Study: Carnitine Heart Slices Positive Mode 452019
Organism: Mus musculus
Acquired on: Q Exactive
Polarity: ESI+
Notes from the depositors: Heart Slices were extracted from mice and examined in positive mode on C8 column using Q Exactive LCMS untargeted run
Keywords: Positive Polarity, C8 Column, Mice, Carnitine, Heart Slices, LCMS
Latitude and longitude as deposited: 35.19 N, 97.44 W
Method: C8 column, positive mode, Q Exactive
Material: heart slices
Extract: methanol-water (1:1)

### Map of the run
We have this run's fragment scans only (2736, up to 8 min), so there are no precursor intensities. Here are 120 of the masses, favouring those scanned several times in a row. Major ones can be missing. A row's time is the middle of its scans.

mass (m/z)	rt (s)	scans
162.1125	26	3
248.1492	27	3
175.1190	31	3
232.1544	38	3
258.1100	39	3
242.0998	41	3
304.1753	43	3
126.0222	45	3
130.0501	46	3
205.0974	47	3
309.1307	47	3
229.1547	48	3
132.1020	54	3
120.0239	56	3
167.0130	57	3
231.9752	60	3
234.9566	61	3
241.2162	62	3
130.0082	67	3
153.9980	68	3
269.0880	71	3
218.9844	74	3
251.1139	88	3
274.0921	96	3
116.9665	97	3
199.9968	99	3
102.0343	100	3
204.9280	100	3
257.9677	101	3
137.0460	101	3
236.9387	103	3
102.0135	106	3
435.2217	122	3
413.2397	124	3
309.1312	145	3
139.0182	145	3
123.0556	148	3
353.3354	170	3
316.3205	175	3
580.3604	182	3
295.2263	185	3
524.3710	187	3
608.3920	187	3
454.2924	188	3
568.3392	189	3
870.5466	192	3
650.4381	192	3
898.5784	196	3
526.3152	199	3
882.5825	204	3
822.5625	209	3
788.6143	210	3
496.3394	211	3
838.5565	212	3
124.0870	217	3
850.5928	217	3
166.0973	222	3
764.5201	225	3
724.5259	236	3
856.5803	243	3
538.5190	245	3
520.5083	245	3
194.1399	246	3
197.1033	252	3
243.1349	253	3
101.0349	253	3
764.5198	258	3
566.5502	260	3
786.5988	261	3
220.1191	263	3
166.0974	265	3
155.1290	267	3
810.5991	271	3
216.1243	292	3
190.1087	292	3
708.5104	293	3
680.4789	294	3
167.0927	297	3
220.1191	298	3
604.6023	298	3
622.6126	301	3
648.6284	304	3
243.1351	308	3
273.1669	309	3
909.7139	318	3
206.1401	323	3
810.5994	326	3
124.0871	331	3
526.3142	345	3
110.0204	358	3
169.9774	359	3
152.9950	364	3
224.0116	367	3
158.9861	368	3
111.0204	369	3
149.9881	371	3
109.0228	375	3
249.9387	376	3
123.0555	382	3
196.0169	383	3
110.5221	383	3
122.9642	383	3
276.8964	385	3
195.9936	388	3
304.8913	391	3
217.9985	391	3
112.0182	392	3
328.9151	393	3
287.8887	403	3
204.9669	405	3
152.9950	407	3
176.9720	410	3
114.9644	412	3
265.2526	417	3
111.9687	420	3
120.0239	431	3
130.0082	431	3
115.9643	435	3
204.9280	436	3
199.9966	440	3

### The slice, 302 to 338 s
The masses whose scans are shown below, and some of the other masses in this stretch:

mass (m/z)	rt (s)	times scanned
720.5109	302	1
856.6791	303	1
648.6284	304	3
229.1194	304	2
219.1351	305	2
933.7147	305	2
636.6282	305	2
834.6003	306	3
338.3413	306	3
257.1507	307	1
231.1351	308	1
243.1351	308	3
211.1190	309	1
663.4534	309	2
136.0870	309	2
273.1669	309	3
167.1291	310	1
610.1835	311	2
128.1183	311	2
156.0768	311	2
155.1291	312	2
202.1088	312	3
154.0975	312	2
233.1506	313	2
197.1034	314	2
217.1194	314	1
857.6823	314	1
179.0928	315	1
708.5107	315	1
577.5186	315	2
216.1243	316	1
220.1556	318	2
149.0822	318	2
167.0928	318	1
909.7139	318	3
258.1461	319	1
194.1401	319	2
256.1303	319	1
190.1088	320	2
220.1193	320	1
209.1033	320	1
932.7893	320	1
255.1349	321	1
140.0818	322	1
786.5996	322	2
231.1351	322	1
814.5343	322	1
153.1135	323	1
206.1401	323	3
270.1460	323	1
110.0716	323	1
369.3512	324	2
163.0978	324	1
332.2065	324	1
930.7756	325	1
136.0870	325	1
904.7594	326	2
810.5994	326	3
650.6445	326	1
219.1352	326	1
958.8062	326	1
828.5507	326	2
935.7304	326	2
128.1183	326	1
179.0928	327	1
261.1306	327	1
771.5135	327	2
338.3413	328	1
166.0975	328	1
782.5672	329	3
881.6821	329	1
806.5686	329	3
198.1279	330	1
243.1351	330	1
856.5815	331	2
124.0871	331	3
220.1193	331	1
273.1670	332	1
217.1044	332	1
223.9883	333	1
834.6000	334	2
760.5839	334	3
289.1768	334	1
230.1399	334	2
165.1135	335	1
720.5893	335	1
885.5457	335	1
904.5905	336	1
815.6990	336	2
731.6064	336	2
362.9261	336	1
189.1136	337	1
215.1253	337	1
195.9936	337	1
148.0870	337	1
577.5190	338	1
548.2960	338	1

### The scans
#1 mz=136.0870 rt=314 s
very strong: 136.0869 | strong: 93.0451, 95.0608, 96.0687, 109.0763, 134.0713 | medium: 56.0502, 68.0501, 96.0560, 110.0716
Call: Ion formula C7H10N3+; adduct and structure open.
Peak assignments:
56.0502 = C3H6N+ (loss of C4H4N2)
68.0501 = C4H6N+ (loss of C3H4N2)
93.0451 = C5H5N2+ (loss of C2H5N)
95.0608 = C5H7N2+ (loss of C2H3N)
96.0560 = C4H6N3+ (loss of C3H4)
109.0763 = C6H9N2+ (loss of HCN)
110.0716 = C5H8N3+ (loss of C2H2)
136.0869 = C7H10N3+ precursor

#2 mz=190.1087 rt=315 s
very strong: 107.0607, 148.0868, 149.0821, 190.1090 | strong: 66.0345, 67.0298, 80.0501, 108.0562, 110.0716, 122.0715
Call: Ion formula C9H12N5+; adduct and structure open.
Peak assignments:
66.0345 = C4H4N+
67.0298 = C3H3N2+
80.0501 = C5H6N+
107.0607 = C6H7N2+ (loss of C3H5N3)
108.0562 = C5H6N3+ (loss of C4H6N2)
110.0716 = C5H8N3+ (loss of C4H4N2)
122.0715 = C6H8N3+ (loss of C3H4N2)
148.0868 = C8H10N3+ (loss of CH2N2)
149.0821 = C7H9N4+ (loss of C2H3N)
190.1090 = C9H12N5+ precursor

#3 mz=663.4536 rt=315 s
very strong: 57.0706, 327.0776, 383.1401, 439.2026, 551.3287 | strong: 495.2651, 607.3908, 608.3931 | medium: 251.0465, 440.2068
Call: C42H63O4P, [M+H]+: Tris(2,4-di-tert-butylphenyl)phosphate or an isomer (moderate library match). c1(C(C)(C)C)ccc(OP(=O)(Oc2ccc(C(C)(C)C)cc2C(C)(C)C)Oc2ccc(C(C)(C)C)cc2C(C)(C)C)c(C(C)(C)C)c1. Belongs to Organic acids and derivatives / Organic phosphoric acids and derivatives.
Peak assignments:
327.0776 = C18H16O4P+
383.1401 = C22H24O4P+
439.2026 = C26H32O4P+
495.2651 = C30H40O4P+
551.3287 = C34H48O4P+
607.3908 = C38H56O4P+ (loss of C4H8)

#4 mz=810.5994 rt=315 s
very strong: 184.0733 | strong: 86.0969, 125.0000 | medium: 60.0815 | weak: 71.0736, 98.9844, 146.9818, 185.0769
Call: Likely formula C46H84NO8P ([M+H]+, ion C46H85NO8P+). Class: Glycerophospholipids.
Peak assignments:
60.0815 = C3H10N+
86.0969 = C5H12N+
125.0000 = C2H6O4P+
184.0733 = C5H15NO4P+

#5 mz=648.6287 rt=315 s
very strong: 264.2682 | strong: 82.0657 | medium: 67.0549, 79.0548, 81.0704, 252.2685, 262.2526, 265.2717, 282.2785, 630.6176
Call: Level 3: Cer 18:1;O2/24:1 | C42H81NO3 | [M+H]+. Double-bond positions are not determined.
Peak assignments:
67.0549 = C5H7+
79.0548 = C6H7+
81.0704 = C6H9+
82.0657 = C5H8N+
252.2685 = C17H34N+
262.2526 = C18H32N+
264.2682 = C18H34N+
282.2785 = C18H36NO+
630.6176 = C42H80NO2+ (loss of H2O)

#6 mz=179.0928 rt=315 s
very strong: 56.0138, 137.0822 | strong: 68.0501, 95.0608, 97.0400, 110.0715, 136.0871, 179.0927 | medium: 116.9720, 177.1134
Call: Ion formula C8H11N4O+; adduct and structure open.
Peak assignments:
56.0138 = C2H2NO+
68.0501 = C4H6N+
95.0608 = C5H7N2+ (loss of C3H4N2O)
97.0400 = C4H5N2O+ (loss of C4H6N2)
110.0715 = C5H8N3+ (loss of C3H3NO)
136.0871 = C7H10N3+ (loss of HNCO)
137.0822 = C6H9N4+ (loss of C2H2O)
179.0927 = C8H11N4O+ precursor

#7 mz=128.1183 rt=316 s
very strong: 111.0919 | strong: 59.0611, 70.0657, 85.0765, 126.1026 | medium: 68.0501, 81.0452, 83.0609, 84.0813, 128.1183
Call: Ion formula C6H14N3+; adduct and structure open.
Peak assignments:
59.0611 = C2H7N2+ (loss of C4H7N)
68.0501 = C4H6N+ (loss of C2H8N2)
70.0657 = C4H8N+ (loss of C2H6N2)
83.0609 = C4H7N2+ (loss of C2H7N)
84.0813 = C5H10N+ (loss of CH4N2)
85.0765 = C4H9N2+ (loss of C2H5N)
111.0919 = C6H11N2+ (loss of NH3)
128.1183 = C6H14N3+ precursor

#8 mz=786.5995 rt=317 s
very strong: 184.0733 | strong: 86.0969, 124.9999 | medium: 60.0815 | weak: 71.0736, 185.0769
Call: Lipid: PC 36:2 (C44H84NO8P, [M+H]+). Only the total of carbons and double bonds is known.
Peak assignments:
60.0815 = C3H10N+
86.0969 = C5H12N+
124.9999 = C2H6O4P+
184.0733 = C5H15NO4P+

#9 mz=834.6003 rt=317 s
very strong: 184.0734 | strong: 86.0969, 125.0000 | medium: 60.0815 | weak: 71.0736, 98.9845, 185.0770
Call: PC 40:6, C48H84NO8P, [M+H]+; phosphatidylcholine by its class-specific fragments.
Peak assignments:
60.0815 = C3H10N+
86.0969 = C5H12N+
125.0000 = C2H6O4P+
184.0734 = C5H15NO4P+

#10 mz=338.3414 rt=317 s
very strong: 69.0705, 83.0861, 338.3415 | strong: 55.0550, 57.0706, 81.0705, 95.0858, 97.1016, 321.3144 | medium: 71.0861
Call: [M+H]+ of FA 22:1 amide, C22H43NO; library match, given at the level the spectrum supports. (fatty acid amide).
Peak assignments:
55.0550 = C4H7+
57.0706 = C4H9+
69.0705 = C5H9+
71.0861 = C5H11+
81.0705 = C6H9+
83.0861 = C6H11+
95.0858 = C7H11+
97.1016 = C7H13+
338.3415 = C22H44NO+ precursor

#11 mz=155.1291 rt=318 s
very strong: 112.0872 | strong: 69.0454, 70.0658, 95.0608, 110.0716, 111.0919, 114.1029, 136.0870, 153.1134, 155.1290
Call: Ion formula C7H15N4+; adduct and structure open.
Peak assignments:
69.0454 = C3H5N2+ (loss of C4H10N2)
70.0658 = C4H8N+ (loss of C3H7N3)
95.0608 = C5H7N2+ (loss of C2H8N2)
110.0716 = C5H8N3+ (loss of C2H7N)
111.0919 = C6H11N2+ (loss of CH4N2)
112.0872 = C5H10N3+ (loss of C2H5N)
114.1029 = C5H12N3+ (loss of C2H3N)
155.1290 = C7H15N4+ precursor

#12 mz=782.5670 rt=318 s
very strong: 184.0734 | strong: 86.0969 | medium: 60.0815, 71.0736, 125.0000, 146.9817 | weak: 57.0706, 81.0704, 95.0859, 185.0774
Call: Ion formula C42H82NNaO8P+; adduct and structure open. Class: Glycerophospholipids.
Peak assignments:
60.0815 = C3H10N+
86.0969 = C5H12N+
146.9817 = C2H5NaO4P+

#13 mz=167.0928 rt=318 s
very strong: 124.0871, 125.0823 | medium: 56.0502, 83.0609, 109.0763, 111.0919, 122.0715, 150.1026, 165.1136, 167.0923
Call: Likely formula C7H10N4O ([M+H]+, ion C7H11N4O+). Class: Organonitrogen compounds.
Peak assignments:
56.0502 = C3H6N+
83.0609 = C4H7N2+ (loss of C3H4N2O)
109.0763 = C6H9N2+ (loss of CH2N2O)
111.0919 = C6H11N2+ (loss of CN2O)
122.0715 = C6H8N3+ (loss of CH3NO)
124.0871 = C6H10N3+ (loss of HNCO)
125.0823 = C5H9N4+ (loss of C2H2O)
167.0923 = C7H11N4O+ precursor
Structure candidates for C7H10N4O [M+H]+, most likely first:
CC(=O)Nc1nc(C)nc(C)n1 (in silico) 0.06
CC(=O)Nc1nnc(C)c(C)n1 (in silico) 0.05
N-[6-(methylamino)pyrimidin-4-yl]acetamide, CNc1cc(NC(C)=O)ncn1 0.04
not listed 0.85

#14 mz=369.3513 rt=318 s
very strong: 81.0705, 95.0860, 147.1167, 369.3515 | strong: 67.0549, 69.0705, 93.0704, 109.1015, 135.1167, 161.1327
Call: Level 4: C27H45+.
Peak assignments:
67.0549 = C5H7+
69.0705 = C5H9+
81.0705 = C6H9+
93.0704 = C7H9+
95.0860 = C7H11+
109.1015 = C8H13+
135.1167 = C10H15+
147.1167 = C11H15+
161.1327 = C12H17+
369.3515 = C27H45+ precursor

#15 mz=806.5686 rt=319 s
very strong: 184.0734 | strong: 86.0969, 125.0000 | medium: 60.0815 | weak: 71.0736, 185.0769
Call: phosphatidylcholine; PC 38:6; C46H80NO8P; [M+H]+. Sum composition; the individual chains are not resolved.
Peak assignments:
60.0815 = C3H10N+
86.0969 = C5H12N+
125.0000 = C2H6O4P+
184.0734 = C5H15NO4P+

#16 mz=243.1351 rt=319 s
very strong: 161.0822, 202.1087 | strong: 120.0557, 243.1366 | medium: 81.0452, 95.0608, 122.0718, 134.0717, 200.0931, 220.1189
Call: Ion formula C12H15N6+; adduct and structure open. Another ion of the same compound would help confirm this.
Peak assignments:
81.0452 = C4H5N2+
95.0608 = C5H7N2+
120.0557 = C6H6N3+
122.0718 = C6H8N3+
134.0717 = C7H8N3+
161.0822 = C8H9N4+ (loss of C4H6N2)
200.0931 = C10H10N5+ (loss of C2H5N)
202.1087 = C10H12N5+ (loss of C2H3N)
243.1366 = C12H15N6+ precursor

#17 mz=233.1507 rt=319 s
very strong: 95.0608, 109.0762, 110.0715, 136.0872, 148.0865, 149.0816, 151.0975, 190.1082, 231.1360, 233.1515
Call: Ion formula C11H17N6+; adduct and structure open. Another ion of the same compound would help confirm this.
Peak assignments:
95.0608 = C5H7N2+
109.0762 = C6H9N2+
110.0715 = C5H8N3+
136.0872 = C7H10N3+ (loss of C4H7N3)
148.0865 = C8H10N3+ (loss of C3H7N3)
151.0975 = C7H11N4+ (loss of C4H6N2)
233.1515 = C11H17N6+ precursor

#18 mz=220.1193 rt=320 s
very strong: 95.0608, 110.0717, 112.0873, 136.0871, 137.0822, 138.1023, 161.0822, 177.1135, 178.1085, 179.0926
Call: Tentative composition C10H14N5O+.
Peak assignments:
95.0608 = C5H7N2+
110.0717 = C5H8N3+
112.0873 = C5H10N3+
136.0871 = C7H10N3+ (loss of C3H4N2O)
137.0822 = C6H9N4+ (loss of C4H5NO)
138.1023 = C7H12N3+ (loss of C3H2N2O)
161.0822 = C8H9N4+ (loss of C2H5NO)
178.1085 = C8H12N5+ (loss of C2H2O)
179.0926 = C8H11N4O+ (loss of C2H3N)

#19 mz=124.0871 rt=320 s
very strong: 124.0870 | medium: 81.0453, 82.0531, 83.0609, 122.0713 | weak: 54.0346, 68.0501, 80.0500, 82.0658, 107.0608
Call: Ion formula C6H10N3+; adduct and structure open.
Peak assignments:
54.0346 = C3H4N+ (loss of C3H6N2)
68.0501 = C4H6N+ (loss of C2H4N2)
80.0500 = C5H6N+ (loss of CH4N2)
81.0453 = C4H5N2+ (loss of C2H5N)
82.0658 = C5H8N+ (loss of CH2N2)
83.0609 = C4H7N2+ (loss of C2H3N)
107.0608 = C6H7N2+ (loss of NH3)
124.0870 = C6H10N3+ precursor

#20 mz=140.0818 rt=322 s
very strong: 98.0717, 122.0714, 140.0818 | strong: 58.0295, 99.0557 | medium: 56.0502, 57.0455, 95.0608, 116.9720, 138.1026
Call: Likely formula C6H9N3O ([M+H]+, ion C6H10N3O+).
Peak assignments:
56.0502 = C3H6N+ (loss of C3H4N2O)
57.0455 = C2H5N2+ (loss of C4H5NO)
58.0295 = C2H4NO+ (loss of C4H6N2)
95.0608 = C5H7N2+ (loss of CH3NO)
98.0717 = C4H8N3+ (loss of C2H2O)
99.0557 = C4H7N2O+ (loss of C2H3N)
122.0714 = C6H8N3+ (loss of H2O)
140.0818 = C6H10N3O+ precursor

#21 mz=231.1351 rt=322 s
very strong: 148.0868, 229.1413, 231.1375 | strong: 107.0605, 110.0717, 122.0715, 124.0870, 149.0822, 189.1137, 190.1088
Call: Ion formula C11H15N6+; adduct and structure open. Another ion of the same compound would help confirm this.
Peak assignments:
107.0605 = C6H7N2+
110.0717 = C5H8N3+
122.0715 = C6H8N3+
124.0870 = C6H10N3+
148.0868 = C8H10N3+ (loss of C3H5N3)
149.0822 = C7H9N4+ (loss of C4H6N2)
189.1137 = C10H13N4+ (loss of CH2N2)
190.1088 = C9H12N5+ (loss of C2H3N)
231.1375 = C11H15N6+ precursor

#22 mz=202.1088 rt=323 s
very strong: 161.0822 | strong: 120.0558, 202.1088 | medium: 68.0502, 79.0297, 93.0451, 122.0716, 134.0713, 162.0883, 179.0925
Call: Ion formula C10H12N5+; adduct and structure open.
Peak assignments:
68.0502 = C4H6N+
79.0297 = C4H3N2+
93.0451 = C5H5N2+
120.0558 = C6H6N3+ (loss of C4H6N2)
122.0716 = C6H8N3+ (loss of C4H4N2)
134.0713 = C7H8N3+ (loss of C3H4N2)
161.0822 = C8H9N4+ (loss of C2H3N)
202.1088 = C10H12N5+ precursor

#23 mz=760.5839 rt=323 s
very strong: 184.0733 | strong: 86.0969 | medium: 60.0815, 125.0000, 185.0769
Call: phosphatidylcholine; PC 34:1; C42H82NO8P; [M+H]+.
Peak assignments:
60.0815 = C3H10N+
86.0969 = C5H12N+
125.0000 = C2H6O4P+
184.0733 = C5H15NO4P+

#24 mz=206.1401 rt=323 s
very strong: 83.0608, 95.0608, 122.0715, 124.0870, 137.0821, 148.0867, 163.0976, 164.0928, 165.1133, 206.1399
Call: Ion formula C10H16N5+; adduct and structure open.
Peak assignments:
83.0608 = C4H7N2+
95.0608 = C5H7N2+
122.0715 = C6H8N3+ (loss of C4H8N2)
124.0870 = C6H10N3+ (loss of C4H6N2)
137.0821 = C6H9N4+ (loss of C4H7N)
148.0867 = C8H10N3+ (loss of C2H6N2)
163.0976 = C8H11N4+ (loss of C2H5N)
164.0928 = C7H10N5+ (loss of C3H6)
165.1133 = C8H13N4+ (loss of C2H3N)
206.1399 = C10H16N5+ precursor

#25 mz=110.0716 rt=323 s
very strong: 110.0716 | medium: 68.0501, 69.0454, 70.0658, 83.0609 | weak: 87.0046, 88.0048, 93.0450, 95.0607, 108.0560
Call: Ion formula C5H8N3+; adduct and structure open.
Peak assignments:
68.0501 = C4H6N+ (loss of CH2N2)
69.0454 = C3H5N2+ (loss of C2H3N)
70.0658 = C4H8N+ (loss of CN2)
83.0609 = C4H7N2+ (loss of HCN)
93.0450 = C5H5N2+ (loss of NH3)

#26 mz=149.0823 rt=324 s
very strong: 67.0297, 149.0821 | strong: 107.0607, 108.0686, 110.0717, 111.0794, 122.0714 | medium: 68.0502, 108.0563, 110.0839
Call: Ion formula C7H9N4+; adduct and structure open.
Peak assignments:
67.0297 = C3H3N2+ (loss of C4H6N2)
68.0502 = C4H6N+ (loss of C3H3N3)
107.0607 = C6H7N2+ (loss of CH2N2)
108.0563 = C5H6N3+ (loss of C2H3N)
108.0686 = C6H8N2+•
110.0717 = C5H8N3+ (loss of C2HN)
122.0714 = C6H8N3+ (loss of HCN)
149.0821 = C7H9N4+ precursor

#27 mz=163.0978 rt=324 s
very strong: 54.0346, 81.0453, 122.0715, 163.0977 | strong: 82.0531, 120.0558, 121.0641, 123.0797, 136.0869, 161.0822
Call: Ion formula C8H11N4+; adduct and structure open.
Peak assignments:
54.0346 = C3H4N+
81.0453 = C4H5N2+ (loss of C4H6N2)
120.0558 = C6H6N3+ (loss of C2H5N)
121.0641 = C6H7N3+•
122.0715 = C6H8N3+ (loss of C2H3N)
123.0797 = C6H9N3+•
136.0869 = C7H10N3+ (loss of HCN)
163.0977 = C8H11N4+ precursor

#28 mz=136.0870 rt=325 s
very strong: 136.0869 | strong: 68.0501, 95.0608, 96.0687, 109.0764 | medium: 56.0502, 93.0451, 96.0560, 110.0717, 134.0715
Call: Ion formula C7H10N3+; adduct and structure open.
Peak assignments:
56.0502 = C3H6N+ (loss of C4H4N2)
68.0501 = C4H6N+ (loss of C3H4N2)
93.0451 = C5H5N2+ (loss of C2H5N)
95.0608 = C5H7N2+ (loss of C2H3N)
96.0560 = C4H6N3+ (loss of C3H4)
109.0764 = C6H9N2+ (loss of HCN)
110.0717 = C5H8N3+ (loss of C2H2)
136.0869 = C7H10N3+ precursor

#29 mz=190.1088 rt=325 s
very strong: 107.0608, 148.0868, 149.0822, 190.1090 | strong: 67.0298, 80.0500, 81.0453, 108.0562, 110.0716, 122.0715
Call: Ion formula C9H12N5+; adduct and structure open.
Peak assignments:
67.0298 = C3H3N2+
80.0500 = C5H6N+
81.0453 = C4H5N2+
107.0608 = C6H7N2+ (loss of C3H5N3)
108.0562 = C5H6N3+ (loss of C4H6N2)
110.0716 = C5H8N3+ (loss of C4H4N2)
122.0715 = C6H8N3+ (loss of C3H4N2)
148.0868 = C8H10N3+ (loss of CH2N2)
149.0822 = C7H9N4+ (loss of C2H3N)
190.1090 = C9H12N5+ precursor

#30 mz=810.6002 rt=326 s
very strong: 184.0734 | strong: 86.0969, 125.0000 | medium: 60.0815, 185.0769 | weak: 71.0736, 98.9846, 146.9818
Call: Likely formula C46H84NO8P ([M+H]+, ion C46H85NO8P+). Class: Glycerophospholipids.
Peak assignments:
60.0815 = C3H10N+
86.0969 = C5H12N+
125.0000 = C2H6O4P+
184.0734 = C5H15NO4P+

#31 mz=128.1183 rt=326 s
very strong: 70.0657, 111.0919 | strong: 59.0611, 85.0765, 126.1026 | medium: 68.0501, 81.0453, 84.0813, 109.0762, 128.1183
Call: Ion formula C6H14N3+; adduct and structure open.
Peak assignments:
59.0611 = C2H7N2+ (loss of C4H7N)
68.0501 = C4H6N+ (loss of C2H8N2)
70.0657 = C4H8N+ (loss of C2H6N2)
84.0813 = C5H10N+ (loss of CH4N2)
85.0765 = C4H9N2+ (loss of C2H5N)
111.0919 = C6H11N2+ (loss of NH3)
128.1183 = C6H14N3+ precursor

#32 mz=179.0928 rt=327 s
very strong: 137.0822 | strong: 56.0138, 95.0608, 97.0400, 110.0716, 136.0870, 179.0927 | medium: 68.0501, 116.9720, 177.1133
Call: Ion formula C8H11N4O+; adduct and structure open.
Peak assignments:
56.0138 = C2H2NO+
68.0501 = C4H6N+
95.0608 = C5H7N2+ (loss of C3H4N2O)
97.0400 = C4H5N2O+ (loss of C4H6N2)
110.0716 = C5H8N3+ (loss of C3H3NO)
136.0870 = C7H10N3+ (loss of HNCO)
137.0822 = C6H9N4+ (loss of C2H2O)
179.0927 = C8H11N4O+ precursor

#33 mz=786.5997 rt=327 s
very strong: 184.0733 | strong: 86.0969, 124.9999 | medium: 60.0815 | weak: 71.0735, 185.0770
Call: Level 3: PC 36:2 | C44H84NO8P | [M+H]+. Sum composition; the individual chains are not resolved.
Peak assignments:
60.0815 = C3H10N+
86.0969 = C5H12N+
124.9999 = C2H6O4P+
184.0733 = C5H15NO4P+

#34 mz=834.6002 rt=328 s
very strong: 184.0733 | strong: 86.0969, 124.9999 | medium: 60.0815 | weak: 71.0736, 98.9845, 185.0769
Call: [M+H]+ of PC 40:6, C48H84NO8P (rule-based lipid annotation).
Peak assignments:
60.0815 = C3H10N+
86.0969 = C5H12N+
124.9999 = C2H6O4P+
184.0733 = C5H15NO4P+

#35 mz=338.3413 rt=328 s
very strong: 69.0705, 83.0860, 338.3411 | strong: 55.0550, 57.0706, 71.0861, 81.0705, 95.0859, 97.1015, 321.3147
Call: FA 22:1 amide, C22H43NO, [M+H]+ (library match). The chain is known only by its carbons and double bonds. Class: fatty acid amide.
Peak assignments:
55.0550 = C4H7+
57.0706 = C4H9+
69.0705 = C5H9+
71.0861 = C5H11+
81.0705 = C6H9+
83.0860 = C6H11+
95.0859 = C7H11+
97.1015 = C7H13+
321.3147 = C22H41O+ (loss of NH3)
338.3411 = C22H44NO+ precursor

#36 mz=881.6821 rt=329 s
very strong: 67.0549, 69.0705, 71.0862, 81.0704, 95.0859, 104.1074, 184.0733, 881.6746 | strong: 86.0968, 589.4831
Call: Fragments with one fitting formula: 104.1074 C5H14NO+, 95.0859 C7H11+, 86.0968 C5H12N+, 81.0704 C6H9+, 71.0862 C5H11+, 69.0705 C5H9+, 67.0549 C5H7+. Possible markers: 104.1074 (choline).

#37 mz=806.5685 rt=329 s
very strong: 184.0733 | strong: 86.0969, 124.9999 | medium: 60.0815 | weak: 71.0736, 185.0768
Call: phosphatidylcholine; PC 38:6; C46H80NO8P; [M+H]+. Only the total of carbons and double bonds is known.
Peak assignments:
60.0815 = C3H10N+
86.0969 = C5H12N+
124.9999 = C2H6O4P+
184.0733 = C5H15NO4P+

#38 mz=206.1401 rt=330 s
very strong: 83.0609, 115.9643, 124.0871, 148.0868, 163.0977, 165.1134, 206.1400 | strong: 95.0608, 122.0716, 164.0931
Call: Ion formula C10H16N5+; adduct and structure open.
Peak assignments:
83.0609 = C4H7N2+
95.0608 = C5H7N2+
122.0716 = C6H8N3+ (loss of C4H8N2)
124.0871 = C6H10N3+ (loss of C4H6N2)
148.0868 = C8H10N3+ (loss of C2H6N2)
163.0977 = C8H11N4+ (loss of C2H5N)
164.0931 = C7H10N5+ (loss of C3H6)
165.1134 = C8H13N4+ (loss of C2H3N)
206.1400 = C10H16N5+ precursor

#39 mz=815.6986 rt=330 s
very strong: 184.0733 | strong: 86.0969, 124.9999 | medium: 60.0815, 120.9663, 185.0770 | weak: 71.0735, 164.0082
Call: SM 42:1;O2, C47H95N2O6P, [M+H]+; sphingomyelin by its class-specific fragments. Only the total of carbons and double bonds is known.
Peak assignments:
60.0815 = C3H10N+
86.0969 = C5H12N+
124.9999 = C2H6O4P+
184.0733 = C5H15NO4P+

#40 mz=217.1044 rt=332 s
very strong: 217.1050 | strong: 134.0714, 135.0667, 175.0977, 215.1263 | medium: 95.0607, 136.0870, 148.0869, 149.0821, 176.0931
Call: Fragments with one fitting formula: 148.0869 C8H10N3+, 136.0870 C7H10N3+, 134.0714 C7H8N3+, 95.0607 C5H7N2+.

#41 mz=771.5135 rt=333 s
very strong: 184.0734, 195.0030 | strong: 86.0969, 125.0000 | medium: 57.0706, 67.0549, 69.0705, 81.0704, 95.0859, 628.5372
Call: Fragments with one fitting formula: 95.0859 C7H11+, 86.0969 C5H12N+, 81.0704 C6H9+, 69.0705 C5H9+, 67.0549 C5H7+, 57.0706 C4H9+.

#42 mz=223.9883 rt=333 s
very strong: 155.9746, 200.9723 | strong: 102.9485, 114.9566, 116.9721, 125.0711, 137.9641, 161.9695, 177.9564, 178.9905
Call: Likely inorganic or metal-containing ion.

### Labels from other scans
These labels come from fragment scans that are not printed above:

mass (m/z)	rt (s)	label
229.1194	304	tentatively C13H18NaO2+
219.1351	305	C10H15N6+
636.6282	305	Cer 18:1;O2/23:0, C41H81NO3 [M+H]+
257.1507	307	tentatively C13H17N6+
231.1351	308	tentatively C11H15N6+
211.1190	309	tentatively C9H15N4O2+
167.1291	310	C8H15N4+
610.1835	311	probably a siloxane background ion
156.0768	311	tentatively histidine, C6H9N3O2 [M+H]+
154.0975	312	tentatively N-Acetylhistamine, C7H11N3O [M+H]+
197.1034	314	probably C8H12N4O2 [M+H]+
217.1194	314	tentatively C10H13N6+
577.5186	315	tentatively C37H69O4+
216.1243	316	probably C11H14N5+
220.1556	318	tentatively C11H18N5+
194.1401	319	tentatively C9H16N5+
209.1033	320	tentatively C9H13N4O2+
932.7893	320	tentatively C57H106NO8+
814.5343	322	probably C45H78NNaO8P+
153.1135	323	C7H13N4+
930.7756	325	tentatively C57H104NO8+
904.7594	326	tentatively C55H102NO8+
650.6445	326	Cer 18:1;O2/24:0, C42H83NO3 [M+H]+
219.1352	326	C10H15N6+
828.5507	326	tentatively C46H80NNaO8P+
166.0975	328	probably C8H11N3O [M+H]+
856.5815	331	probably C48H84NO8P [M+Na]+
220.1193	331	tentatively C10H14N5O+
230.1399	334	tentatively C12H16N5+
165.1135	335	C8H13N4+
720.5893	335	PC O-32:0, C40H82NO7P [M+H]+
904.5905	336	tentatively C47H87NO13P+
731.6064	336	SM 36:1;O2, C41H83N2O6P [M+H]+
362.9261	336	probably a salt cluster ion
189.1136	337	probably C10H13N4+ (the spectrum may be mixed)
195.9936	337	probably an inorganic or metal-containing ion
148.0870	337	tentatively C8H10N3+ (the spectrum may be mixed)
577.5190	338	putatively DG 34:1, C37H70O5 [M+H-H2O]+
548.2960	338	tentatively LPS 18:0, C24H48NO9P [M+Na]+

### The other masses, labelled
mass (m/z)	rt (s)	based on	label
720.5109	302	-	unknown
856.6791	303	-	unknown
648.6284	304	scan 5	Cer 18:1;O2/24:1, C42H81NO3 [M+H]+
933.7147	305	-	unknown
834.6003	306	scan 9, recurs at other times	PC 40:6, C48H84NO8P [M+H]+ (perhaps background, or a peak's tail)
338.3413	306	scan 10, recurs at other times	putatively FA 22:1 amide, C22H43NO [M+H]+, usually a lab contaminant (perhaps background, or a peak's tail)
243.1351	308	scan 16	probably C12H15N6+
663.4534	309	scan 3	tentatively Tris(2,4-di-tert-butylphenyl)phosphate or an isomer, C42H63O4P [M+H]+, usually a lab contaminant
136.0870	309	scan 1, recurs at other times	C7H10N3+ (perhaps background, or a peak's tail)
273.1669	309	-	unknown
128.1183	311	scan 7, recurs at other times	C6H14N3+ (perhaps background, or a peak's tail)
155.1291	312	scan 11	C7H15N4+
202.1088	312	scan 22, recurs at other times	C10H12N5+ (perhaps background, or a peak's tail)
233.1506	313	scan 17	probably C11H17N6+
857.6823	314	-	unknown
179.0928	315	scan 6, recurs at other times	C8H11N4O+ (perhaps background, or a peak's tail)
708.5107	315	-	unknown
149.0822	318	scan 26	C7H9N4+
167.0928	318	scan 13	probably C7H10N4O [M+H]+
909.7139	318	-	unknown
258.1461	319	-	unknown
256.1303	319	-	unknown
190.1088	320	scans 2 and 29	C9H12N5+
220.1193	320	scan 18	tentatively C10H14N5O+
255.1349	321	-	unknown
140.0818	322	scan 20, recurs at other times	probably C6H9N3O [M+H]+ (perhaps background, or a peak's tail)
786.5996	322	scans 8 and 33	PC 36:2, C44H84NO8P [M+H]+
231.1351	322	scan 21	probably C11H15N6+
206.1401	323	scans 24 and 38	C10H16N5+
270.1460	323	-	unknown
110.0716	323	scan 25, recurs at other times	C5H8N3+ (perhaps background, or a peak's tail)
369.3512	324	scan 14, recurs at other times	C27H45+ (perhaps background, or a peak's tail)
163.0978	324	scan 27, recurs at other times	C8H11N4+ (perhaps background, or a peak's tail)
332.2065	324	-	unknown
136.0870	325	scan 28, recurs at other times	C7H10N3+ (perhaps background, or a peak's tail)
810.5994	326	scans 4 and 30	probably C46H84NO8P [M+H]+
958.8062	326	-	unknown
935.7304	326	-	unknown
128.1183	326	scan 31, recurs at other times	C6H14N3+ (perhaps background, or a peak's tail)
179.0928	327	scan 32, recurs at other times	C8H11N4O+ (perhaps background, or a peak's tail)
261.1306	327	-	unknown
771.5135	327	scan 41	unknown
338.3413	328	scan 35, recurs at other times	putatively FA 22:1 amide, C22H43NO [M+H]+, usually a lab contaminant (perhaps background, or a peak's tail)
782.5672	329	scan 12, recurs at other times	C42H82NNaO8P+ (perhaps background, or a peak's tail)
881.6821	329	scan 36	unknown
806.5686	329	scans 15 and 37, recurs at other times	PC 38:6, C46H80NO8P [M+H]+ (perhaps background, or a peak's tail)
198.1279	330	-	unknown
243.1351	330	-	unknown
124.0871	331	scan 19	C6H10N3+
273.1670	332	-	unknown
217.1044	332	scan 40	unknown
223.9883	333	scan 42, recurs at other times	probably an inorganic or metal-containing ion (perhaps background, or a peak's tail)
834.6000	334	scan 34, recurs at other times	PC 40:6, C48H84NO8P [M+H]+ (perhaps background, or a peak's tail)
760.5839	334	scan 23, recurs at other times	PC 34:1, C42H82NO8P [M+H]+ (perhaps background, or a peak's tail)
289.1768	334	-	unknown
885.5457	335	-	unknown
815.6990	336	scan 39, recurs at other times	SM 42:1;O2, C47H95N2O6P [M+H]+ (perhaps background, or a peak's tail)
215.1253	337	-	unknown